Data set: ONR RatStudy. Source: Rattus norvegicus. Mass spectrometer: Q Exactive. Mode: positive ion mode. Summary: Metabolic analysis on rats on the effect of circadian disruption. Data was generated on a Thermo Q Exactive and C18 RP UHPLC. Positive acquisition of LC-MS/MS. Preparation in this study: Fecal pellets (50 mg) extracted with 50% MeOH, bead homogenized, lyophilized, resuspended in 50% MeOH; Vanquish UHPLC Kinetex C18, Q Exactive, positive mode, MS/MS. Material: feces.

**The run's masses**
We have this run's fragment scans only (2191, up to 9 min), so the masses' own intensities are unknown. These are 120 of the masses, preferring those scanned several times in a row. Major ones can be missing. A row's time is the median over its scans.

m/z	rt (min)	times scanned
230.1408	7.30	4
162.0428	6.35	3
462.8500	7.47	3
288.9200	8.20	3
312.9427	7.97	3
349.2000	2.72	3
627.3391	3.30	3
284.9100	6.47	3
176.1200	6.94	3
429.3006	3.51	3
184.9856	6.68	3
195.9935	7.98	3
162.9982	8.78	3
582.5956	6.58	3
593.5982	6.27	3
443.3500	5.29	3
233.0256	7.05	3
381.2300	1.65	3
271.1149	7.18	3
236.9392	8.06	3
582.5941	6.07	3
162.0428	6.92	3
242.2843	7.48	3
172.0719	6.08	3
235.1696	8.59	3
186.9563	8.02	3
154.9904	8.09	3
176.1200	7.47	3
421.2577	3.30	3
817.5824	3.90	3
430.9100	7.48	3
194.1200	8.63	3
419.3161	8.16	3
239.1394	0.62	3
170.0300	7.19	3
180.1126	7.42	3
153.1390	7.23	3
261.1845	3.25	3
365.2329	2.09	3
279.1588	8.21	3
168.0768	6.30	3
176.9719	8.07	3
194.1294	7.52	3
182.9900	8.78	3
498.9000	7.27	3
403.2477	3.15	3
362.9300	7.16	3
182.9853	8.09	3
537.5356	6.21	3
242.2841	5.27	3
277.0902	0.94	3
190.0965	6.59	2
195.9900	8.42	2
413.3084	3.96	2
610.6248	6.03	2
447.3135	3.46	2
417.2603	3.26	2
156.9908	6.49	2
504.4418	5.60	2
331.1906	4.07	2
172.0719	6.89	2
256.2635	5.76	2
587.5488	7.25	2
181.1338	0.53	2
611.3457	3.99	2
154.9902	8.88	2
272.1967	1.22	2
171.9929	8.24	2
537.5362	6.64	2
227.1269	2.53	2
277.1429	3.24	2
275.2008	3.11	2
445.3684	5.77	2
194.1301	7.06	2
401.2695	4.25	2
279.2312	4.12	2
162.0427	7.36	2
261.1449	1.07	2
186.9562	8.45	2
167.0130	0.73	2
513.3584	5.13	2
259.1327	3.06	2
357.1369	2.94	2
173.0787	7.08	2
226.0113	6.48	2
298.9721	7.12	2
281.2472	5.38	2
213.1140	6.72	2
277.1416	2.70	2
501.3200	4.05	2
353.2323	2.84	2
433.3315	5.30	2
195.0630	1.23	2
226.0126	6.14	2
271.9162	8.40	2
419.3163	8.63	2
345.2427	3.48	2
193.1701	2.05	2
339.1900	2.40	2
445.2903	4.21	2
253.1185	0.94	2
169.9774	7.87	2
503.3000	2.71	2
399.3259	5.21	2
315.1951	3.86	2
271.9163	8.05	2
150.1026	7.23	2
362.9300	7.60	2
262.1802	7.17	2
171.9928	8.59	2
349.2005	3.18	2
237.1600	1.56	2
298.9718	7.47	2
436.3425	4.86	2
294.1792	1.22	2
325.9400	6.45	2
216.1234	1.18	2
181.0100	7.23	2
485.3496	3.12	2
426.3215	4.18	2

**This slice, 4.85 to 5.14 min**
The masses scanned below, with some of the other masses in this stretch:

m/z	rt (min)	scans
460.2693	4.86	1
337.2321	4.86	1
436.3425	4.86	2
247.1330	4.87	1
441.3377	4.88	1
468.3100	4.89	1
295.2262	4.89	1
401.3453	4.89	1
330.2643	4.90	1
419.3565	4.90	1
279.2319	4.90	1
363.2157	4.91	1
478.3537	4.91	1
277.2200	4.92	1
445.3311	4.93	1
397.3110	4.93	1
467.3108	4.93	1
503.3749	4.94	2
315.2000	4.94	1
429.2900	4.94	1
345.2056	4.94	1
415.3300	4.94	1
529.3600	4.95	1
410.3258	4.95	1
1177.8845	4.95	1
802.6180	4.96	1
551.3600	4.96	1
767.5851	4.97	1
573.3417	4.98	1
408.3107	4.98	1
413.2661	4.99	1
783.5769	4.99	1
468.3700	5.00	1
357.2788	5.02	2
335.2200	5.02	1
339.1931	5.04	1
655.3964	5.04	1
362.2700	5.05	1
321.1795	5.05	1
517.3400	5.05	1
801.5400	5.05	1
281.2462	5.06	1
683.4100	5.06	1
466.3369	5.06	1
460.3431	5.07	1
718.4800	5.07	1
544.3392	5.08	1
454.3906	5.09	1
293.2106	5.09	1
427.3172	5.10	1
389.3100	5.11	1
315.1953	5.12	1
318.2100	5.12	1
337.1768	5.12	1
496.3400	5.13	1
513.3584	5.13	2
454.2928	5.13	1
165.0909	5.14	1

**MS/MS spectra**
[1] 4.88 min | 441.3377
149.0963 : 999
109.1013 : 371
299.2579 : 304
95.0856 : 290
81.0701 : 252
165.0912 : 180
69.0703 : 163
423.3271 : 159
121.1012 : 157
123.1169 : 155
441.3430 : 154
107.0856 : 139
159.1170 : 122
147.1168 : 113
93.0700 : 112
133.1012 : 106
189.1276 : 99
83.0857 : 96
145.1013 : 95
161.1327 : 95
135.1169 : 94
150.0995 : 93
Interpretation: Ion formula C29H45O3+; adduct and structure open.
Peaks: m/z 423.3271 C29H43O2+; m/z 299.2579 C18H35O3+; m/z 189.1276 C13H17O+; m/z 165.0912 C10H13O2+; m/z 161.1327 C12H17+; m/z 159.1170 C12H15+; m/z 149.0963 C10H13O+; m/z 147.1168 C11H15+; m/z 145.1013 C11H13+; m/z 135.1169 C10H15+; m/z 133.1012 C10H13+; m/z 123.1169 C9H15+; m/z 109.1013 C8H13+; m/z 107.0856 C8H11+; m/z 95.0856 C7H11+; m/z 93.0700 C7H9+; m/z 83.0857 C6H11+; m/z 81.0701 C6H9+; m/z 69.0703 C5H9+

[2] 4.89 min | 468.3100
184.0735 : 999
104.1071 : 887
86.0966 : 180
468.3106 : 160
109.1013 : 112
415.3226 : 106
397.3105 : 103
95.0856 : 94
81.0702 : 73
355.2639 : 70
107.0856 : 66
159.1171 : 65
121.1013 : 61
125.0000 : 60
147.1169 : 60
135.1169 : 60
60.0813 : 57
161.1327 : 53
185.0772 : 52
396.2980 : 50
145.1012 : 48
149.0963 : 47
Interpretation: Fragments are those of a lysophosphatidylcholine. Mass fits LPC 14:0, C22H46NO7P, as [M+H]+. Branching and the place of the chain on the backbone are not determined.
Peaks: m/z 468.3106 C22H47NO7P+ (precursor); m/z 397.3105 C20H46O5P+; m/z 184.0735 C5H15NO4P+; m/z 161.1327 C12H17+; m/z 159.1171 C12H15+; m/z 149.0963 C10H13O+; m/z 147.1169 C11H15+; m/z 145.1012 C11H13+; m/z 135.1169 C10H15+; m/z 125.0000 C2H6O4P+; m/z 109.1013 C8H13+; m/z 107.0856 C8H11+; m/z 104.1071 C5H14NO+; m/z 95.0856 C7H11+; m/z 86.0966 C5H12N+; m/z 81.0702 C6H9+; m/z 60.0813 C3H10N+

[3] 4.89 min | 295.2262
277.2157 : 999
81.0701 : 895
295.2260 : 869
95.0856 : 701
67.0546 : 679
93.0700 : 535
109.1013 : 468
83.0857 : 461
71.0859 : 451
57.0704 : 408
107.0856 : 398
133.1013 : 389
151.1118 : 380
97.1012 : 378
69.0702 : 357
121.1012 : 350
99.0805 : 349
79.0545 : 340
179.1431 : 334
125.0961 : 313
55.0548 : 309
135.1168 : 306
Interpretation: Ion formula C18H31O3+; adduct and structure open.
Peaks: m/z 295.2260 C18H31O3+ (precursor); m/z 277.2157 C18H29O2+; m/z 179.1431 C12H19O+; m/z 151.1118 C10H15O+; m/z 135.1168 C10H15+; m/z 133.1013 C10H13+; m/z 125.0961 C8H13O+; m/z 109.1013 C8H13+; m/z 107.0856 C8H11+; m/z 99.0805 C6H11O+; m/z 97.1012 C7H13+; m/z 95.0856 C7H11+; m/z 93.0700 C7H9+; m/z 83.0857 C6H11+; m/z 81.0701 C6H9+; m/z 79.0545 C6H7+; m/z 71.0859 C5H11+; m/z 69.0702 C5H9+; m/z 67.0546 C5H7+; m/z 57.0704 C4H9+; m/z 55.0548 C4H7+

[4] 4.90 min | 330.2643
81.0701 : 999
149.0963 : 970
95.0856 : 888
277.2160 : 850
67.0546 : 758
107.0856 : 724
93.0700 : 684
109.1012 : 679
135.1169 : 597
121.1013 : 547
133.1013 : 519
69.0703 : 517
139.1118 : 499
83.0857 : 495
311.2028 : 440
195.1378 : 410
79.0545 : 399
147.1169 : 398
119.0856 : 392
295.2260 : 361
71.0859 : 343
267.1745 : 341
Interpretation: Tentatively CCCCCC1OC1CC1OC1CCCCCCCC(=O)O or a related isomer (C18H32O4, [M+NH4]+).
Chance of each structure for C18H32O4 [M+NH4]+: CCCCCC1OC1CC1OC1CCCCCCCC(=O)O: 0.41; not listed: 0.59
Peaks: m/z 295.2260 C18H31O3+; m/z 277.2160 C18H29O2+; m/z 149.0963 C10H13O+; m/z 147.1169 C11H15+; m/z 139.1118 C9H15O+; m/z 135.1169 C10H15+; m/z 133.1013 C10H13+; m/z 119.0856 C9H11+; m/z 109.1012 C8H13+; m/z 107.0856 C8H11+; m/z 95.0856 C7H11+; m/z 93.0700 C7H9+; m/z 83.0857 C6H11+; m/z 81.0701 C6H9+; m/z 79.0545 C6H7+; m/z 71.0859 C5H11+; m/z 69.0703 C5H9+; m/z 67.0546 C5H7+

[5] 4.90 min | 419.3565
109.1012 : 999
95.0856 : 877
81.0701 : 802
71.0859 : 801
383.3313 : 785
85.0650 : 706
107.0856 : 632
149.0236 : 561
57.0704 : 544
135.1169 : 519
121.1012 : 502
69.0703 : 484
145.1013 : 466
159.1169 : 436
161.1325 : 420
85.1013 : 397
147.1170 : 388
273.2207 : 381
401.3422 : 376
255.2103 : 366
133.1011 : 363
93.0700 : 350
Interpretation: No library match. Formula: undetermined. Small ions: 161.1325 C12H17+, 159.1169 C12H15+, 147.1170 C11H15+, 145.1013 C11H13+, 135.1169 C10H15+, 133.1011 C10H13+, 109.1012 C8H13+, 107.0856 C8H11+, 95.0856 C7H11+, 93.0700 C7H9+, 85.1013 C6H13+, 81.0701 C6H9+, 71.0859 C5H11+, 69.0703 C5H9+, 57.0704 C4H9+.

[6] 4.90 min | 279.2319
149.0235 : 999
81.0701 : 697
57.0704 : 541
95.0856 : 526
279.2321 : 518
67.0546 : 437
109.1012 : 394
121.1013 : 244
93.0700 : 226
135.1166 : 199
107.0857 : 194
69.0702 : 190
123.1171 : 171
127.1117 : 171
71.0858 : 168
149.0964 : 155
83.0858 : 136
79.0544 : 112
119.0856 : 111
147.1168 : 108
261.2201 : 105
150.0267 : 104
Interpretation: Ion formula C18H31O2+; adduct and structure open. Class: Fatty Acyls.
Peaks: m/z 279.2321 C18H31O2+ (precursor); m/z 261.2201 C18H29O+; m/z 149.0964 C10H13O+; m/z 147.1168 C11H15+; m/z 135.1166 C10H15+; m/z 127.1117 C8H15O+; m/z 123.1171 C9H15+; m/z 119.0856 C9H11+; m/z 109.1012 C8H13+; m/z 107.0857 C8H11+; m/z 95.0856 C7H11+; m/z 93.0700 C7H9+; m/z 83.0858 C6H11+; m/z 81.0701 C6H9+; m/z 79.0544 C6H7+; m/z 71.0858 C5H11+; m/z 69.0702 C5H9+; m/z 67.0546 C5H7+; m/z 57.0704 C4H9+

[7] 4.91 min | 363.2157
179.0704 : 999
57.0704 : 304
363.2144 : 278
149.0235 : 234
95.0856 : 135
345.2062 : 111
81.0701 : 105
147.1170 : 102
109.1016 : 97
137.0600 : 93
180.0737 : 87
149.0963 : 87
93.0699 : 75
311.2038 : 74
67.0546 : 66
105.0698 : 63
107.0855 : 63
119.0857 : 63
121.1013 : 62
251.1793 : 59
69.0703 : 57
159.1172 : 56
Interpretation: Likely formula C21H30O5 ([M+H]+, ion C21H31O5+).
Peaks: m/z 363.2144 C21H31O5+ (precursor); m/z 345.2062 C21H29O4+; m/z 251.1793 C19H23+; m/z 179.0704 C10H11O3+; m/z 159.1172 C12H15+; m/z 149.0963 C10H13O+; m/z 149.0235 C8H5O3+; m/z 147.1170 C11H15+; m/z 137.0600 C8H9O2+; m/z 119.0857 C9H11+; m/z 109.1016 C8H13+; m/z 107.0855 C8H11+; m/z 105.0698 C8H9+; m/z 95.0856 C7H11+; m/z 93.0699 C7H9+; m/z 81.0701 C6H9+; m/z 69.0703 C5H9+; m/z 67.0546 C5H7+; m/z 57.0704 C4H9+

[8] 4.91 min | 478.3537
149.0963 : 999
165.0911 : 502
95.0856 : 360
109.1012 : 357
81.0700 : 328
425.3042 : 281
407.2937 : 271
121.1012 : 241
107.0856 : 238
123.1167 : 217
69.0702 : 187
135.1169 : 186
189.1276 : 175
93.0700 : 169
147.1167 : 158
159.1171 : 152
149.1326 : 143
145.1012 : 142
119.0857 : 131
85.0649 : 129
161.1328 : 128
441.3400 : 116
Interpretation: Ion formula C28H48NO5+; adduct and structure open. Another ion of the same compound would help confirm this.
Peaks: m/z 425.3042 C28H41O3+; m/z 407.2937 C28H39O2+; m/z 189.1276 C13H17O+; m/z 165.0911 C10H13O2+; m/z 161.1328 C12H17+; m/z 159.1171 C12H15+; m/z 149.1326 C11H17+; m/z 149.0963 C10H13O+; m/z 147.1167 C11H15+; m/z 145.1012 C11H13+; m/z 135.1169 C10H15+; m/z 123.1167 C9H15+; m/z 119.0857 C9H11+; m/z 109.1012 C8H13+; m/z 107.0856 C8H11+; m/z 95.0856 C7H11+; m/z 93.0700 C7H9+; m/z 85.0649 C5H9O+; m/z 81.0700 C6H9+; m/z 69.0702 C5H9+

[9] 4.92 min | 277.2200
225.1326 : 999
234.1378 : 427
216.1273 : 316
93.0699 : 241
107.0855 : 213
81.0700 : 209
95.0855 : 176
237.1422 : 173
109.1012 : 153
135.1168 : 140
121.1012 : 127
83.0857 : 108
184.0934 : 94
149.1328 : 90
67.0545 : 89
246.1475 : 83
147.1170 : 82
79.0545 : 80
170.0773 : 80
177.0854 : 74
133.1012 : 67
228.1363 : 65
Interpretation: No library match. Formula: undetermined. Small ions: 67.0545 C5H7+.

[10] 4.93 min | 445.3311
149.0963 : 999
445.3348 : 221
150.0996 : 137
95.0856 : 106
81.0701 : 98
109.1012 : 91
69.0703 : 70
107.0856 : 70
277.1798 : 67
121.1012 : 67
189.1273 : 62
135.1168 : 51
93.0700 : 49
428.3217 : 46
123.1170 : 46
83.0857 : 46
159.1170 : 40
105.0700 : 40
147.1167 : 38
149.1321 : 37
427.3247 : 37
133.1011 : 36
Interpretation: Ion formula C28H45O4+; adduct and structure open.
Peaks: m/z 445.3348 C28H45O4+ (precursor); m/z 277.1798 C17H25O3+; m/z 189.1273 C13H17O+; m/z 159.1170 C12H15+; m/z 149.0963 C10H13O+; m/z 135.1168 C10H15+; m/z 123.1170 C9H15+; m/z 109.1012 C8H13+; m/z 107.0856 C8H11+; m/z 95.0856 C7H11+; m/z 93.0700 C7H9+; m/z 83.0857 C6H11+; m/z 81.0701 C6H9+; m/z 69.0703 C5H9+

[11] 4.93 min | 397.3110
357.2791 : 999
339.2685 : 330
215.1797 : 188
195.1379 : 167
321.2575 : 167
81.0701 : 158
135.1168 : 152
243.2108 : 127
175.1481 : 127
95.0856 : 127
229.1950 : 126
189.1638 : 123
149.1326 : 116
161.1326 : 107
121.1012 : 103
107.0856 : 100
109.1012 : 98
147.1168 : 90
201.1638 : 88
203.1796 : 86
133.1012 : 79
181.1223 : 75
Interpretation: Likely formula C27H44O4 ([M+H-2H2O]+, ion C27H41O2+). Class: Steroids and steroid derivatives.
Chance of each structure for C27H44O4 [M+H-2H2O]+: C=CCOC(=O)CCC(C)C1CCC2C3CCC4CC(O)CCC4(C)C3CC(O)C12C: 0.35; C=CCC1C(O)C2C3CCC(C(C)CCC(=O)O)C3(C)CCC2C2(C)CCC(O)CC12: 0.05; Isolithocholic acid, acetate-methyl ester, COC(=O)CCC(C)C1CCC2C3CCC4CC(OC(C)=O)CCC4(C)C3CCC12C: 0.04; CC(=O)OC1CC2CC(C)CCC2(C)C2CCC3(C)C(C(C)CCC(=O)O)CCC3C12: 0.04; not listed: 0.52
Peaks: m/z 357.2791 C24H37O2+; m/z 339.2685 C24H35O+; m/z 321.2575 C24H33+; m/z 243.2108 C18H27+; m/z 229.1950 C17H25+; m/z 215.1797 C16H23+; m/z 203.1796 C15H23+; m/z 201.1638 C15H21+; m/z 195.1379 C12H19O2+; m/z 189.1638 C14H21+; m/z 181.1223 C11H17O2+; m/z 175.1481 C13H19+; m/z 161.1326 C12H17+; m/z 149.1326 C11H17+; m/z 147.1168 C11H15+; m/z 135.1168 C10H15+; m/z 133.1012 C10H13+; m/z 109.1012 C8H13+; m/z 107.0856 C8H11+; m/z 95.0856 C7H11+; m/z 81.0701 C6H9+

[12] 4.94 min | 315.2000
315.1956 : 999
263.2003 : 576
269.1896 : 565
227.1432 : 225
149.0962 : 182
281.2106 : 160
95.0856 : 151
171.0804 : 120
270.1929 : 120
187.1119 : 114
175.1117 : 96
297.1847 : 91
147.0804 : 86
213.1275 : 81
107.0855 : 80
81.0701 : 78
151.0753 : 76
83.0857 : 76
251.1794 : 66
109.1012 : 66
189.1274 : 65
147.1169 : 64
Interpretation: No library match. Formula: undetermined. Small ions: 109.1012 C8H13+, 107.0855 C8H11+, 95.0856 C7H11+, 83.0857 C6H11+, 81.0701 C6H9+.

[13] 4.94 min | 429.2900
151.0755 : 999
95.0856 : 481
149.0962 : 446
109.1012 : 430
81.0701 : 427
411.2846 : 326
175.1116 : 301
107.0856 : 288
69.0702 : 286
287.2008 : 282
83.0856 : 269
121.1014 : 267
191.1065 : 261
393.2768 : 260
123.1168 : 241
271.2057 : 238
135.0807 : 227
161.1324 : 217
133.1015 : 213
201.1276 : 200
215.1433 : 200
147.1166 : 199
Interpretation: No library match. Formula: undetermined. Small ions: 161.1324 C12H17+, 147.1166 C11H15+, 135.0807 C9H11O+, 133.1015 C10H13+, 123.1168 C9H15+, 109.1012 C8H13+, 107.0856 C8H11+, 95.0856 C7H11+, 83.0856 C6H11+, 81.0701 C6H9+, 69.0702 C5H9+.

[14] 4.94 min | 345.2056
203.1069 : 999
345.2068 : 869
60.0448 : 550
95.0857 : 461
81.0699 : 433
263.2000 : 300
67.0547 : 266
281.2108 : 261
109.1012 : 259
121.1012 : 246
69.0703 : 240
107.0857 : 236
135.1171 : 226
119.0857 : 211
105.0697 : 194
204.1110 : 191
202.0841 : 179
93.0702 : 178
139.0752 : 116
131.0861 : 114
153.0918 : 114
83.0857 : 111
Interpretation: Appears at about the same time as scan 7, and together they fit one molecule, C21H30O5, as [M+H]+ there and [M+H-H2O]+ here. That would make the ion C21H29O4+.
Peaks: m/z 345.2068 C21H29O4+ (precursor); m/z 263.2000 C17H27O2+; m/z 203.1069 C13H15O2+; m/z 153.0918 C9H13O2+; m/z 139.0752 C8H11O2+; m/z 135.1171 C10H15+; m/z 131.0861 C10H11+; m/z 119.0857 C9H11+; m/z 109.1012 C8H13+; m/z 107.0857 C8H11+; m/z 105.0697 C8H9+; m/z 95.0857 C7H11+; m/z 93.0702 C7H9+; m/z 83.0857 C6H11+; m/z 81.0699 C6H9+; m/z 69.0703 C5H9+; m/z 67.0547 C5H7+

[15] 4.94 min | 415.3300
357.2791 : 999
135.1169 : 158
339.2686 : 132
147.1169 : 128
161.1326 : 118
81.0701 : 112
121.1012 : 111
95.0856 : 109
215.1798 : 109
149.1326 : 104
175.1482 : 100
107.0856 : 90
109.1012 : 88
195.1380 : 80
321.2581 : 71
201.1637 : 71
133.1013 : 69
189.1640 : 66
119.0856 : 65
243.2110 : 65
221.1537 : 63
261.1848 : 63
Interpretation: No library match. Candidate ion formulas, none certain: C26H43N2O2+ 0.20. Small ions: 161.1326 C12H17+, 149.1326 C11H17+, 147.1169 C11H15+, 135.1169 C10H15+, 133.1013 C10H13+, 119.0856 C9H11+, 109.1012 C8H13+, 107.0856 C8H11+, 95.0856 C7H11+, 81.0701 C6H9+.

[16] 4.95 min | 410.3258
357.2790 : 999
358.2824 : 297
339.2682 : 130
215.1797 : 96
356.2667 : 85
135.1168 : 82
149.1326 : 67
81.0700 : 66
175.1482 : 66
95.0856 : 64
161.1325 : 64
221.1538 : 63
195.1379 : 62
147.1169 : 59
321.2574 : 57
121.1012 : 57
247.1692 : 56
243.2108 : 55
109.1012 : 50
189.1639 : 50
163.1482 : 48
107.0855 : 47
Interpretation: Neutral formula C24H40O4 ([M+NH4]+); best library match Deoxycholic acid, SMILES CC(CCC(=O)O)C1CCC2C3CCC4CC(O)CCC4(C)C3CC(O)C12C. The spectrum does not separate it from ChenoDeoxyCholic acid (CC(CCC(=O)O)C1CCC2C3C(O)CC4CC(O)CCC4(C)C3CCC12C). Compound class: Lipids and lipid-like molecules / Steroids and steroid derivatives.
Peaks: m/z 357.2790 C24H37O2+; m/z 339.2682 C24H35O+; m/z 321.2574 C24H33+; m/z 221.1538 C14H21O2+; m/z 215.1797 C16H23+; m/z 195.1379 C12H19O2+; m/z 189.1639 C14H21+; m/z 175.1482 C13H19+; m/z 163.1482 C12H19+; m/z 161.1325 C12H17+; m/z 149.1326 C11H17+; m/z 147.1169 C11H15+; m/z 135.1168 C10H15+; m/z 109.1012 C8H13+; m/z 107.0855 C8H11+; m/z 95.0856 C7H11+; m/z 81.0700 C6H9+

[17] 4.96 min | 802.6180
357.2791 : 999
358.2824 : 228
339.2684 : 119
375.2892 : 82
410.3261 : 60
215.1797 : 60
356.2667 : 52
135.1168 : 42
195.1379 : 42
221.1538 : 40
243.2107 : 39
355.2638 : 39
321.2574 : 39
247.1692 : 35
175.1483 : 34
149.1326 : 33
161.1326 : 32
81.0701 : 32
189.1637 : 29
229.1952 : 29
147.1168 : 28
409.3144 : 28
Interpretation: Comes out with scan 16, and the two masses fit one molecule, C24H40O4, as [M+NH4]+ there and [2M+NH4]+ here. So this ion is probably C48H84NO8+.
Peaks: m/z 410.3261 C24H44NO4+; m/z 375.2892 C24H39O3+; m/z 357.2791 C24H37O2+; m/z 339.2684 C24H35O+; m/z 215.1797 C16H23+; m/z 195.1379 C12H19O2+; m/z 135.1168 C10H15+

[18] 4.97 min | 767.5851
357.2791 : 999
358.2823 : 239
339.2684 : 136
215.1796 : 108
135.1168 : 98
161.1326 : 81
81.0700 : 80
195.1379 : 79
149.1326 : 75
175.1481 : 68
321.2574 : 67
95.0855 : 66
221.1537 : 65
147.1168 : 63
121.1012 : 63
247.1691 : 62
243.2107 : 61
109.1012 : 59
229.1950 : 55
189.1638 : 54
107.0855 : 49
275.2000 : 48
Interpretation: Tentatively CC(CCC(=O)OC1CCC2(C)C(CCC3C2CC(O)C2(C)C(C(C)CCC(=O)O)CCC32)C1)C1CCC2C3CCC4CC(O)CCC4(C)C3CC(O)C12C or a related isomer (C48H78O7, [M+H]+).
Peaks: m/z 357.2791 C24H37O2+; m/z 339.2684 C24H35O+; m/z 321.2574 C24H33+; m/z 275.2000 C18H27O2+; m/z 247.1691 C16H23O2+; m/z 243.2107 C18H27+; m/z 229.1950 C17H25+; m/z 221.1537 C14H21O2+; m/z 215.1796 C16H23+; m/z 195.1379 C12H19O2+; m/z 189.1638 C14H21+; m/z 175.1481 C13H19+; m/z 161.1326 C12H17+; m/z 149.1326 C11H17+; m/z 147.1168 C11H15+; m/z 135.1168 C10H15+; m/z 109.1012 C8H13+; m/z 107.0855 C8H11+; m/z 95.0855 C7H11+; m/z 81.0700 C6H9+

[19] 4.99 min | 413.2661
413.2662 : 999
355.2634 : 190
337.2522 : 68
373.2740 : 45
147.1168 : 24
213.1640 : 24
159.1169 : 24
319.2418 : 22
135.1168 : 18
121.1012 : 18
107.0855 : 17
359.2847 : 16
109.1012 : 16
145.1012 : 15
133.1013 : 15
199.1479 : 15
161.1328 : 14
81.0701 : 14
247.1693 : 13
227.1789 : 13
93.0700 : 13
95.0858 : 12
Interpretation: Likely formula C24H38O4 ([M+Na]+, ion C24H38NaO4+). Class: Steroids and steroid derivatives.
Chance of each structure for C24H38O4 [M+Na]+: Apocholic acid, CC(CCC(=O)O)C1CCC2=C3CCC4CC(O)CCC4(C)C3CC(O)C21C: 0.21; 3a,7k-chenodeoxy-cholic-acid, CC(CCC(=O)O)C1CCC2C3C(=O)CC4CC(O)CCC4(C)C3CCC12C: 0.19; 6beta-Hydroxy-3-oxo-5beta-cholan-24-oic Acid, CC(CCC(=O)O)C1CCC2C3CC(O)C4CC(=O)CCC4(C)C3CCC12C: 0.06; 3beta-Hydroxy-11-oxo-5beta-cholan-24-oic Acid, CC(CCC(=O)O)C1CCC2C3CCC4CC(O)CCC4(C)C3C(=O)CC12C: 0.06; not listed: 0.48
Peaks: m/z 413.2662 C24H38NaO4+ (precursor); m/z 373.2740 C24H37O3+; m/z 355.2634 C24H35O2+; m/z 247.1693 C16H23O2+; m/z 227.1789 C17H23+; m/z 213.1640 C16H21+; m/z 199.1479 C15H19+; m/z 161.1328 C12H17+; m/z 159.1169 C12H15+; m/z 147.1168 C11H15+; m/z 145.1012 C11H13+; m/z 135.1168 C10H15+; m/z 133.1013 C10H13+; m/z 109.1012 C8H13+; m/z 107.0855 C8H11+; m/z 95.0858 C7H11+; m/z 93.0700 C7H9+; m/z 81.0701 C6H9+

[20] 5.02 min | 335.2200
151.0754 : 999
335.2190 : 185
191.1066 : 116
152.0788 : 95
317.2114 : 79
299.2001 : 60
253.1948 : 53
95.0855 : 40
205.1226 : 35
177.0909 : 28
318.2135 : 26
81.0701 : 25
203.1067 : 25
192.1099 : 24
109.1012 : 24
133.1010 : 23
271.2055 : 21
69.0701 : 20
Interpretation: [M+H]+ of C20H30O4; best candidate, uncertain: 7'-Carboxy-gamma-chromanol, Cc1c(O)cc2c(c1C)OC(C)(CCCC(C)CCC(=O)O)CC2. Class: Benzopyrans.
Chance of each structure for C20H30O4 [M+H]+: 7'-Carboxy-gamma-chromanol, Cc1c(O)cc2c(c1C)OC(C)(CCCC(C)CCC(=O)O)CC2: 0.53; CC(=O)C(C)CCCC(C)(O)CCC1=C(C)C(=O)C(C)=C(C)C1=O: 0.03; not listed: 0.44
Peaks: m/z 335.2190 C20H31O4+ (precursor); m/z 317.2114 C20H29O3+; m/z 299.2001 C20H27O2+; m/z 253.1948 C19H25+; m/z 191.1066 C12H15O2+; m/z 151.0754 C9H11O2+

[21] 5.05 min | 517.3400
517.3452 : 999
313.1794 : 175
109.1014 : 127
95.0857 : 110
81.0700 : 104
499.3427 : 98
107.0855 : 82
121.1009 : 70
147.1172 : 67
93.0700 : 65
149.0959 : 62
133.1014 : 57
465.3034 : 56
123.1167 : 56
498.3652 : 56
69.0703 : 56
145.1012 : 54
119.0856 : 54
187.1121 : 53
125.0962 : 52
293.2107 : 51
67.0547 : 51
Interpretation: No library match. Formula: undetermined. Small ions: 147.1172 C11H15+, 145.1012 C11H13+, 133.1014 C10H13+, 123.1167 C9H15+, 119.0856 C9H11+, 109.1014 C8H13+, 107.0855 C8H11+, 95.0857 C7H11+, 93.0700 C7H9+, 81.0700 C6H9+, 69.0703 C5H9+, 67.0547 C5H7+.

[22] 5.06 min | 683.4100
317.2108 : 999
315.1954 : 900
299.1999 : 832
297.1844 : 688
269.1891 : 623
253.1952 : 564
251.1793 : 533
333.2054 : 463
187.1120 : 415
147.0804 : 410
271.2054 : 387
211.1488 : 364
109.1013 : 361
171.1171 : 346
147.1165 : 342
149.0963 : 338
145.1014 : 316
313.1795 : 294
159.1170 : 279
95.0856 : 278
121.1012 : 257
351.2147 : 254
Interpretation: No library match. Formula: undetermined. Small ions: 171.1171 C13H15+, 159.1170 C12H15+, 147.1165 C11H15+, 145.1014 C11H13+, 109.1013 C8H13+, 95.0856 C7H11+.

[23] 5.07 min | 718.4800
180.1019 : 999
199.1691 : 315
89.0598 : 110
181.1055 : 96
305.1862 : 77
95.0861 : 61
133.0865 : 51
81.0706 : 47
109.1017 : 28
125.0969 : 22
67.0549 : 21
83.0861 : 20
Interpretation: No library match. Formula: undetermined. Small ions: 133.0865 C6H13O3+, 95.0861 C7H11+, 89.0598 C4H9O2+.

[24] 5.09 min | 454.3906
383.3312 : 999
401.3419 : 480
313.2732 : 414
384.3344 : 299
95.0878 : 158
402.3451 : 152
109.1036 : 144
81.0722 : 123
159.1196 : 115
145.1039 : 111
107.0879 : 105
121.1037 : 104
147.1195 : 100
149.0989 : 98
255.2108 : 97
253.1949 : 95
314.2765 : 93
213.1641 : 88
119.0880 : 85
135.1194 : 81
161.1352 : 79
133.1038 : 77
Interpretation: Best ion formula, uncertain: C27H52NO4+. This scan alone may not settle the call.
Chance of each structure for C27H48O4 [M+NH4]+: 5beta-cholestane-3alpha,7alpha,12alpha,26-tetrol, CC(CO)CCCC(C)C1CCC2C3C(O)CC4CC(O)CCC4(C)C3CC(O)C12C: 0.22; not listed: 0.78
Peaks: m/z 401.3419 C27H45O2+; m/z 383.3312 C27H43O+; m/z 313.2732 C19H37O3+; m/z 213.1641 C16H21+

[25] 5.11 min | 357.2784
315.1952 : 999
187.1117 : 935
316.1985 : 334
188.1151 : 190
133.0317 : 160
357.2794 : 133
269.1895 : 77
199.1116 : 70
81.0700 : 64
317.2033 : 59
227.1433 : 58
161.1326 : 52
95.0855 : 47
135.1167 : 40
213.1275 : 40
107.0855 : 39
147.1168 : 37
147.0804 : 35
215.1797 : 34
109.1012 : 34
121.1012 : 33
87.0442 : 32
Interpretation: Best ion formula, uncertain: C24H37O2+. Much of the strong signal is not assigned to this ion.

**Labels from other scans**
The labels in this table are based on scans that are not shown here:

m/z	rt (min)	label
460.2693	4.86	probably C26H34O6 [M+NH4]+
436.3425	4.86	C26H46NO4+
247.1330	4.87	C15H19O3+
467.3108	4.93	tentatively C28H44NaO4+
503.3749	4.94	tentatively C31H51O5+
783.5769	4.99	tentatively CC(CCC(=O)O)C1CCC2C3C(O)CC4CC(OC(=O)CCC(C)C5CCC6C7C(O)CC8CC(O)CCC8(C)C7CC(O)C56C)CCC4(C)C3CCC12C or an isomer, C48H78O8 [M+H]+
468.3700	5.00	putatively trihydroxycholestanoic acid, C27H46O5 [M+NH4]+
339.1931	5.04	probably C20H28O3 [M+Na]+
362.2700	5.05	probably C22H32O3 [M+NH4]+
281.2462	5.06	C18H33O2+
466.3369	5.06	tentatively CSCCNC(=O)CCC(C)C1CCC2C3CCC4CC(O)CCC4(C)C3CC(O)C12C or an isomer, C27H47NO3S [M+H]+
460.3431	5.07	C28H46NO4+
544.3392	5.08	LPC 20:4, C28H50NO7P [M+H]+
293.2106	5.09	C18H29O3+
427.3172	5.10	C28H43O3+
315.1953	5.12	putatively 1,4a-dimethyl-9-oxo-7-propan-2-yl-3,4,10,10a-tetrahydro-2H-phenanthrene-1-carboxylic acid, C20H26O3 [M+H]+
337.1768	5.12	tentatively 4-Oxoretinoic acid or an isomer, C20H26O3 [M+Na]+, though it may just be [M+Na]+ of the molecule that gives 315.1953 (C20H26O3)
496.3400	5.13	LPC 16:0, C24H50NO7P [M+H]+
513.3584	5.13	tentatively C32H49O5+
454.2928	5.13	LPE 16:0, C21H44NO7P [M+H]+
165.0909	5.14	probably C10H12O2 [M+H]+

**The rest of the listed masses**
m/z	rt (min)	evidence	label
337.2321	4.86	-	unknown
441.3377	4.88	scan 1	C29H45O3+
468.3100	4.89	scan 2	LPC 14:0, C22H46NO7P [M+H]+
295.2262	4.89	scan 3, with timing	probably [M+H-H2O]+ of the molecule that gives 330.2643 (tentatively CCCCCC1OC1CC1OC1CCCCCCCC(=O)O or an isomer)
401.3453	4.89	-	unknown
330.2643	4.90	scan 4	tentatively CCCCCC1OC1CC1OC1CCCCCCCC(=O)O or an isomer, C18H32O4 [M+NH4]+
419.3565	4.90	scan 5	unknown
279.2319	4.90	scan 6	C18H31O2+
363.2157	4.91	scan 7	probably C21H30O5 [M+H]+
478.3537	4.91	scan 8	probably C28H48NO5+
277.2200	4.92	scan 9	unknown
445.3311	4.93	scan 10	C28H45O4+
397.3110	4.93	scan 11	probably C27H44O4 [M+H-2H2O]+
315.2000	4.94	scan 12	unknown
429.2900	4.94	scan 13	unknown
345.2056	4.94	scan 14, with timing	probably [M+H-H2O]+ of the molecule that gives 363.2157 (C21H30O5)
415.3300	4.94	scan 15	unknown
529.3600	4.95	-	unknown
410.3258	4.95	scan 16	putatively Deoxycholic acid or an isomer, C24H40O4 [M+NH4]+
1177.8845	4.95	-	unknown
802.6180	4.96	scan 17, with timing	probably [2M+NH4]+ of the molecule that gives 410.3258 (putatively Deoxycholic acid or an isomer)
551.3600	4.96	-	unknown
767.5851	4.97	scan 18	tentatively CC(CCC(=O)OC1CCC2(C)C(CCC3C2CC(O)C2(C)C(C(C)CCC(=O)O)CCC32)C1)C1CCC2C3CCC4CC(O)CCC4(C)C3CC(O)C12C or an isomer, C48H78O7 [M+H]+
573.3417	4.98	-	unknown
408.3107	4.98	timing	probably [M+NH4]+ of the molecule that gives 413.2661 (C24H38O4)
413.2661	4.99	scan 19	probably C24H38O4 [M+Na]+
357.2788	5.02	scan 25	tentatively C24H37O2+ (the spectrum may be mixed)
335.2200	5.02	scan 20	tentatively 7'-Carboxy-gamma-chromanol, C20H30O4 [M+H]+
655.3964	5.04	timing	probably [2M+Na]+ of the molecule that gives 339.1931 (C20H28O3)
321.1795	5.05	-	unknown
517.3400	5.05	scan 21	unknown
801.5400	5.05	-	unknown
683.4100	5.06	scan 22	unknown
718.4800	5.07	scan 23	unknown
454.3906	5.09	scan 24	tentatively C27H52NO4+
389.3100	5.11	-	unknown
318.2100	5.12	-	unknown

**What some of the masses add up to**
- At 4.90 min, 2 masses probably come from one molecule, tentatively CCCCCC1OC1CC1OC1CCCCCCCC(=O)O or an isomer (C18H32O4): 330.2643 [M+NH4]+ and 295.2262 [M+H-H2O]+.
- At 4.91 min, 2 masses probably come from one molecule, C21H30O5: 363.2157 [M+H]+ and 345.2056 [M+H-H2O]+.
- At 4.95 min, 2 masses probably come from one molecule, putatively Deoxycholic acid or an isomer (C24H40O4): 410.3258 [M+NH4]+ and 802.6180 [2M+NH4]+.
- At 4.99 min, 2 masses probably come from one molecule, C24H38O4: 413.2661 [M+Na]+ and 408.3107 [M+NH4]+.
- At 5.04 min, 2 masses probably come from one molecule, C20H28O3: 339.1931 [M+Na]+ and 655.3964 [2M+Na]+.